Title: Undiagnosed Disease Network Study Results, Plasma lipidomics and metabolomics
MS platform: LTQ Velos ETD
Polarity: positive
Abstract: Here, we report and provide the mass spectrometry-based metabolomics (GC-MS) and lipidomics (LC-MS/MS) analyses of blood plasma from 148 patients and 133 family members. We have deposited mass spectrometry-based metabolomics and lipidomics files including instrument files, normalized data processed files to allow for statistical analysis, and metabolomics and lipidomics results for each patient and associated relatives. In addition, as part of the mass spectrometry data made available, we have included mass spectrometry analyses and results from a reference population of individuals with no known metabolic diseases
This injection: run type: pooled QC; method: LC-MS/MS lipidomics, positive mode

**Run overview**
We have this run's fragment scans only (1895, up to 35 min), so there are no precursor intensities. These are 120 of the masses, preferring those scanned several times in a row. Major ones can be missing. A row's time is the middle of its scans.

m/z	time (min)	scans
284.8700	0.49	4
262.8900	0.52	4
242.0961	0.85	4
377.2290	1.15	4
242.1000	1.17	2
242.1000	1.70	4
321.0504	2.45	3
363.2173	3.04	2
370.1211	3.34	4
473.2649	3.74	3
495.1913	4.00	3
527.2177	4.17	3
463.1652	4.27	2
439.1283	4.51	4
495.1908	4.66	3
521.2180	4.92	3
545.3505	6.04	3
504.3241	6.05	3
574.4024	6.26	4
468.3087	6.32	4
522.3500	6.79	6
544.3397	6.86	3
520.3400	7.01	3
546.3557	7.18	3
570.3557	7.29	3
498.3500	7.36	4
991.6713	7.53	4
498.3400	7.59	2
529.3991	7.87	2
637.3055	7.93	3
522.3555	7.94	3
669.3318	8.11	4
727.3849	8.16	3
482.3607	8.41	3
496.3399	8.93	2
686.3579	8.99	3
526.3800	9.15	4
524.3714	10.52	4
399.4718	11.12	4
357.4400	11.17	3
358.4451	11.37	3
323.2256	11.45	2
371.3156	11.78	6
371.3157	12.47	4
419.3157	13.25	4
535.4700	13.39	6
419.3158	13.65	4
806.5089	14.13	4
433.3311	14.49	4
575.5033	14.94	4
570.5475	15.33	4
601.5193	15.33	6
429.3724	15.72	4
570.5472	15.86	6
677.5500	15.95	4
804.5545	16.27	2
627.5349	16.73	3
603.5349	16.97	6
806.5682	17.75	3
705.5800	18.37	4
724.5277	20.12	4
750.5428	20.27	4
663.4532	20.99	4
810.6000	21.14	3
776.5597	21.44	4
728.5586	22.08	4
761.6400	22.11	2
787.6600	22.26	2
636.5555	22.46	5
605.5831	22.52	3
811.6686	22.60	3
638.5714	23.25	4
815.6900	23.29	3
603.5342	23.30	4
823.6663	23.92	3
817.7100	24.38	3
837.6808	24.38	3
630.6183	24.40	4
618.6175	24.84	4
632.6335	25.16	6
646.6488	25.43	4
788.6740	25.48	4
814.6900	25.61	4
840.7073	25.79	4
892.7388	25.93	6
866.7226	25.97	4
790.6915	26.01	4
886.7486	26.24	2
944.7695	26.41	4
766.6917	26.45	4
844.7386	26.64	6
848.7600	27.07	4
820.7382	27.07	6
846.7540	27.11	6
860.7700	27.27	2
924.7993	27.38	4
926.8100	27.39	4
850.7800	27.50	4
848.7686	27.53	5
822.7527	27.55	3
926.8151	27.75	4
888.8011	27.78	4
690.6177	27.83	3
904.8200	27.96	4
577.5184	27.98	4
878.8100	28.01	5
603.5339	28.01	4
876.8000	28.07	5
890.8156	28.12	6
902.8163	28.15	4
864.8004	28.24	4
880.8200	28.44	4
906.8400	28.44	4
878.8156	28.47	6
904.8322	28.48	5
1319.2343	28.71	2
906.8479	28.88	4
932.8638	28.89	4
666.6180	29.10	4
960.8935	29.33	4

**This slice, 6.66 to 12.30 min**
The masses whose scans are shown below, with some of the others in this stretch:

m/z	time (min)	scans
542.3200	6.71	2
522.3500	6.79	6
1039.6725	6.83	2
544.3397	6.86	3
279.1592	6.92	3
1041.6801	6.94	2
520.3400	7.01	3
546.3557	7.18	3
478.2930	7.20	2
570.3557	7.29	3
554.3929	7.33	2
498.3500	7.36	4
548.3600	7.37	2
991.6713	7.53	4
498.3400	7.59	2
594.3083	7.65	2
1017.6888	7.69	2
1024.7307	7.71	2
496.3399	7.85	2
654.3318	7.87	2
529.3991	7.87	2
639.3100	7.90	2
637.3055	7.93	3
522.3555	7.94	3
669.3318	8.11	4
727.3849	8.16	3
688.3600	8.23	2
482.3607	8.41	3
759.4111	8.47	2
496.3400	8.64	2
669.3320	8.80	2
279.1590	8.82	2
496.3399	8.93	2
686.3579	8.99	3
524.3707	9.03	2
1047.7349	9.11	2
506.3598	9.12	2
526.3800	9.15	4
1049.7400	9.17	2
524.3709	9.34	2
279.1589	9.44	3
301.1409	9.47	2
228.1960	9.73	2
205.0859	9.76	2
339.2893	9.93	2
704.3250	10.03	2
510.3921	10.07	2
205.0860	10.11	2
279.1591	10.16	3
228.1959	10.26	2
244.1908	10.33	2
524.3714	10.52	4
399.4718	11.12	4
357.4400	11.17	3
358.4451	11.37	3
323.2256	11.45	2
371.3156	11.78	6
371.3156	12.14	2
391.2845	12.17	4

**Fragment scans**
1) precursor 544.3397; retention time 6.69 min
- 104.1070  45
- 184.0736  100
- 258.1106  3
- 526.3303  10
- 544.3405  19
Fragments are those of a lysophosphatidylcholine. Mass fits LPC 20:4, C28H50NO7P, as [M+H]+.
Annotated peaks:
  544.3405: C28H51NO7P+ precursor
  526.3303: C28H49NO6P+ loss of H2O
  184.0736: C5H15NO4P+
  104.1070: C5H14NO+

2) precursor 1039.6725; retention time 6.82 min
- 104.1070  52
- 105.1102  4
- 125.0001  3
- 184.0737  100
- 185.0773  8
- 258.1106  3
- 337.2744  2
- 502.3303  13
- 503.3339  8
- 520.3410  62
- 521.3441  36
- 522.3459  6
Ion formula probably C52H101N2O14P2+. Class: Glycerophospholipids.
Annotated peaks:
  184.0737: C5H15NO4P+
  104.1070: C5H14NO+

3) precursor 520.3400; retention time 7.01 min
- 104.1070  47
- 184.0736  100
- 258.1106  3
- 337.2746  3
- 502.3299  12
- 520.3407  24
Level 3: LPC 18:2 | C26H50NO7P | [M+H]+.
Annotated peaks:
  520.3407: C26H51NO7P+ precursor
  502.3299: C26H49NO6P+ loss of H2O
  184.0736: C5H15NO4P+
  104.1070: C5H14NO+

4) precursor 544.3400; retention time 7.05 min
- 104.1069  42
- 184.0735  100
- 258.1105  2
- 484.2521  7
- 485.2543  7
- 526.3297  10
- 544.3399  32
lysophosphatidylcholine; LPC 20:4; C28H50NO7P; [M+H]+.
Annotated peaks:
  544.3399: C28H51NO7P+ precursor
  526.3297: C28H49NO6P+ loss of H2O
  184.0735: C5H15NO4P+
  104.1069: C5H14NO+

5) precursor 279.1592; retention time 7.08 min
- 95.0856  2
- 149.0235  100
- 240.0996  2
Neutral formula C16H22O4 ([M+H]+); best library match Dibutyl phthalate, SMILES C(CC)COC(=O)c1ccccc1C(=O)OCCCC. A positional isomer or stereoisomer could give the same spectrum.
Annotated peaks:
  149.0235: C8H5O3+
  95.0856: C7H11+

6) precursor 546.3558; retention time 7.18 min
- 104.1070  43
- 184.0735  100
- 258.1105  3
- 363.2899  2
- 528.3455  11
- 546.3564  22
Level 3: LPC 20:3 | C28H52NO7P | [M+H]+.
Annotated peaks:
  546.3564: C28H53NO7P+ precursor
  528.3455: C28H51NO6P+ loss of H2O
  184.0735: C5H15NO4P+
  104.1070: C5H14NO+

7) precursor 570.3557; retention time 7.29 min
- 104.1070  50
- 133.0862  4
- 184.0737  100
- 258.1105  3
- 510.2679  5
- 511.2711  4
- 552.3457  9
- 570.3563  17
Level 3: LPC 22:5 | C30H52NO7P | [M+H]+. The chain is known only by its carbons and double bonds.
Annotated peaks:
  570.3563: C30H53NO7P+ precursor
  552.3457: C30H51NO6P+ loss of H2O
  184.0737: C5H15NO4P+
  104.1070: C5H14NO+

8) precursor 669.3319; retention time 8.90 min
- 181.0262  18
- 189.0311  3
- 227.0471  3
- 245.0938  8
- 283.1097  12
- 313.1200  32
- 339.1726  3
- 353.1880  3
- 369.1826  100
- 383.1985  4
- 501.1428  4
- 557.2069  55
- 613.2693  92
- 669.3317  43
Mass differences fit C4H8 to 613.2693. Ranked ion formulas (unconfirmed): C41H46N2NaO5+, score 0.10.

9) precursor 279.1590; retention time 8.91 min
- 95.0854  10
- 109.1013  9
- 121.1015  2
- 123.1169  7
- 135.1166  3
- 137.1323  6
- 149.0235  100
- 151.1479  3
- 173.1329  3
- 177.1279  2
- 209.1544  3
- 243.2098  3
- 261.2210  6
C16H23O4+; most likely C16H22O4 as [M+H]+. No structure assigned.
Annotated peaks:
  149.0235: C8H5O3+
  137.1323: C10H17+
  123.1169: C9H15+
  109.1013: C8H13+
  95.0854: C7H11+

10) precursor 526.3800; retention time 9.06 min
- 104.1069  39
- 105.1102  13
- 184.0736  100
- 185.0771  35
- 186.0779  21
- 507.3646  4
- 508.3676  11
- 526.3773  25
Ion formula probably C26H55NO7P+. What was isolated is the M+2 isotope of that ion.

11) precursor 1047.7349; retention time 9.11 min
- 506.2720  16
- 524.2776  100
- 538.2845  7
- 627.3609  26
Ion formula probably C52H109N2O14P2+. This scan alone may not settle the call. Much of the strong signal is not assigned to this ion.

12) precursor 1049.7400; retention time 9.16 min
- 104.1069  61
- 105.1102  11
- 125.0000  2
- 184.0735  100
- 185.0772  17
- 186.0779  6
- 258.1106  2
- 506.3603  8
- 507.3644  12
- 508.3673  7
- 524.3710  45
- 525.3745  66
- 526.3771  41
Ion formula probably C52H109N2O14P2+. What was isolated is the M+2 isotope of that ion.

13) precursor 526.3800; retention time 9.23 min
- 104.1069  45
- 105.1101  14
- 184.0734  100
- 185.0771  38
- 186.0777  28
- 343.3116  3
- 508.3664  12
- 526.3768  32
Ion formula probably C26H55NO7P+. What was isolated is the M+2 isotope of that ion.

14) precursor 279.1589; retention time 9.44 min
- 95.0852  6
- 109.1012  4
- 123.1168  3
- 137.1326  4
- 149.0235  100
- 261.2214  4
[M+H]+ of C16H22O4; a weak lead is Dibutyl phthalate, CCCCOC(=O)c1ccccc1C(=O)OCCCC or something close to it. Class: Benzene and substituted derivatives.
Annotated peaks:
  149.0235: C8H5O3+
  137.1326: C10H17+
  109.1012: C8H13+
  95.0852: C7H11+

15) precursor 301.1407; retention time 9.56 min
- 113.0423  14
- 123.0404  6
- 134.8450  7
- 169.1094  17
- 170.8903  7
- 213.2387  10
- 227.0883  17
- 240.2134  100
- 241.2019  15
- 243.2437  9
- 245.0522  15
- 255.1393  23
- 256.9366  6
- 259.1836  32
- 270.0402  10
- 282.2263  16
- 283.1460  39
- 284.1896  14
Ion formula probably C16H22NaO4+. This scan alone may not settle the call. Much of the strong signal is not assigned to this ion.

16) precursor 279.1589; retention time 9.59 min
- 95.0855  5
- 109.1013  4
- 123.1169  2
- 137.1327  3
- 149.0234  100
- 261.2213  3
[M+H]+ of C16H22O4; a weak lead is Dibutyl phthalate, CCCCOC(=O)c1ccccc1C(=O)OCCCC or something close to it. Class: Benzene and substituted derivatives.
Annotated peaks:
  149.0234: C8H5O3+
  109.1013: C8H13+
  95.0855: C7H11+

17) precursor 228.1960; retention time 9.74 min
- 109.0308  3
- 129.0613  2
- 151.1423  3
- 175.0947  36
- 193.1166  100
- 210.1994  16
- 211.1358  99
Ion formula probably C13H26NO2+. This scan alone may not settle the call. Much of the strong signal is not assigned to this ion.

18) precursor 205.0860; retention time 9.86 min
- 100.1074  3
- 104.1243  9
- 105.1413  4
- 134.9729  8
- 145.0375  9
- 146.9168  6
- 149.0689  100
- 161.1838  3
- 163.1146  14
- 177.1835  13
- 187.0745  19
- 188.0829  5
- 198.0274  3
Ion formula probably C12H13O3+. This scan alone may not settle the call. Much of the strong signal is not assigned to this ion.

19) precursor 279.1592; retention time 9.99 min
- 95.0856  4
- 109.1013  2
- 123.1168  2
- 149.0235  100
[M+H]+ of C16H22O4; a weak lead is Dibutyl phthalate, CCCCOC(=O)c1ccccc1C(=O)OCCCC or something close to it.
Annotated peaks:
  149.0235: C8H5O3+
  95.0856: C7H11+

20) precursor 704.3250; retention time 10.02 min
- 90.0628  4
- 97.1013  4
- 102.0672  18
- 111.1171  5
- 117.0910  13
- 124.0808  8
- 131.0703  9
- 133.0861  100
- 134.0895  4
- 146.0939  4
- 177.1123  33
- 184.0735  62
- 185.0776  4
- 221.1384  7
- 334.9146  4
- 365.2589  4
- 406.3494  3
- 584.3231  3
Small ions: 133.0861 C6H13O3+, 131.0703 C6H11O3+, 117.0910 C6H13O2+.

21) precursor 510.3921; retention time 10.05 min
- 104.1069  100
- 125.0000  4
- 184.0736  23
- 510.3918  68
Likely the lipid LPC O-18:0 (C26H56NO6P, [M+H]+).
Annotated peaks:
  510.3918: C26H57NO6P+ precursor
  184.0736: C5H15NO4P+
  104.1069: C5H14NO+

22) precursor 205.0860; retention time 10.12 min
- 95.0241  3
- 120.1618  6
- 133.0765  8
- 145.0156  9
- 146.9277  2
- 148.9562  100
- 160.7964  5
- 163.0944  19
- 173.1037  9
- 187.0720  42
Composition C12H13O3+; not identified further. This scan alone may not settle the call. Much of the strong signal is not assigned to this ion.

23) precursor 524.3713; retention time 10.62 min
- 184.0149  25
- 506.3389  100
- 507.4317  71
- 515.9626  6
Composition C26H55NO7P+; not identified further.
Annotated peaks:
  184.0149: C7H7NO3P+

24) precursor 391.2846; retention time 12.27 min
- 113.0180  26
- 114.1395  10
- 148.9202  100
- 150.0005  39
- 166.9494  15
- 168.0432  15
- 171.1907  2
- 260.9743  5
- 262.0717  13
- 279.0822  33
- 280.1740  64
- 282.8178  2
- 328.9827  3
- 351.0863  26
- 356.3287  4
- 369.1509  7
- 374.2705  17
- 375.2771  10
Ion formula probably C24H39O4+. This scan alone may not settle the call. Much of the strong signal is not assigned to this ion.

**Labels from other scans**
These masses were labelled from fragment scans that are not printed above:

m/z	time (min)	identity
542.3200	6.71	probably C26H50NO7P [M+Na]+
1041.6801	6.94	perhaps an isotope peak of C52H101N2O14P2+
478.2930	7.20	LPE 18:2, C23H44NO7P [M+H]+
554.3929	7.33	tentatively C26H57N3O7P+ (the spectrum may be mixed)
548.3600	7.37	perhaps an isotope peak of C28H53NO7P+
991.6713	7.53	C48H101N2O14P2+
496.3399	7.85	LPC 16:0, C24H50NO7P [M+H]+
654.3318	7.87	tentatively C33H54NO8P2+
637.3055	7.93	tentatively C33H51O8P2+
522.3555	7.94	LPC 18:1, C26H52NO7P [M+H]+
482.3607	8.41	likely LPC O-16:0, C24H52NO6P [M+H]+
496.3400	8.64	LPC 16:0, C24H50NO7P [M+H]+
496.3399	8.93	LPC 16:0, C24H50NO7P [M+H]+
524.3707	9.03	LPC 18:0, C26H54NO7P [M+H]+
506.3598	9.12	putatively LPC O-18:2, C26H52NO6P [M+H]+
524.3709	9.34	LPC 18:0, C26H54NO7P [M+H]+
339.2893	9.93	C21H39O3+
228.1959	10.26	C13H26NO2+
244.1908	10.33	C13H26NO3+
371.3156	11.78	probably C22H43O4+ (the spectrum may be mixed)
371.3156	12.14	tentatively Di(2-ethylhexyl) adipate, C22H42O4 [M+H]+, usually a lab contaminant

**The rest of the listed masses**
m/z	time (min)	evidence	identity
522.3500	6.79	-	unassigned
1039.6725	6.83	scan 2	tentatively C52H101N2O14P2+
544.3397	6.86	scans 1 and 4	LPC 20:4, C28H50NO7P [M+H]+
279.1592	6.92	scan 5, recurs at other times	putatively Dibutyl phthalate or an isomer, C16H22O4 [M+H]+, usually a lab contaminant (perhaps background, or a peak's tail)
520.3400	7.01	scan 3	LPC 18:2, C26H50NO7P [M+H]+
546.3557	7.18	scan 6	LPC 20:3, C28H52NO7P [M+H]+
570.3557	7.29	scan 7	LPC 22:5, C30H52NO7P [M+H]+
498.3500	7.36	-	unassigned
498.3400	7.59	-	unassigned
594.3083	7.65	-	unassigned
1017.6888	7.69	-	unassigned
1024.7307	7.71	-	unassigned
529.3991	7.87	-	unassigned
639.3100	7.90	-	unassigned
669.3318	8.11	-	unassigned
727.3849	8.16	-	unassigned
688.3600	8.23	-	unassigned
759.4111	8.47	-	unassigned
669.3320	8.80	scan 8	unassigned
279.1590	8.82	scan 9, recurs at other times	probably C16H22O4 [M+H]+ (perhaps background, or a peak's tail)
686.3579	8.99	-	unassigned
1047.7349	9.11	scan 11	tentatively C52H109N2O14P2+ (the spectrum may be mixed)
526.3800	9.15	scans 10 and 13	perhaps an isotope peak of C26H55NO7P+
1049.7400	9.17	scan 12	perhaps an isotope peak of C52H109N2O14P2+
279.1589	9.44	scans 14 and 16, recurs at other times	tentatively Dibutyl phthalate or an isomer, C16H22O4 [M+H]+, usually a lab contaminant (perhaps background, or a peak's tail)
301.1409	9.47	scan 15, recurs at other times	tentatively C16H22NaO4+ (the spectrum may be mixed) (perhaps background, or a peak's tail)
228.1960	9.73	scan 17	tentatively C13H26NO2+ (the spectrum may be mixed)
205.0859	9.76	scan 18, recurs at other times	tentatively C12H13O3+ (the spectrum may be mixed) (perhaps background, or a peak's tail)
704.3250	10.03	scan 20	unassigned
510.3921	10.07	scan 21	likely LPC O-18:0, C26H56NO6P [M+H]+
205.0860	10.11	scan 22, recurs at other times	probably C12H13O3+ (the spectrum may be mixed) (perhaps background, or a peak's tail)
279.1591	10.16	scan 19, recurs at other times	tentatively Dibutyl phthalate or an isomer, C16H22O4 [M+H]+, usually a lab contaminant (perhaps background, or a peak's tail)
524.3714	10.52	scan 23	C26H55NO7P+
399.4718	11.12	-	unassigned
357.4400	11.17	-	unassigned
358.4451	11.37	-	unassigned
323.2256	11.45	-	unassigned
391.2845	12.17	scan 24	tentatively C24H39O4+ (the spectrum may be mixed)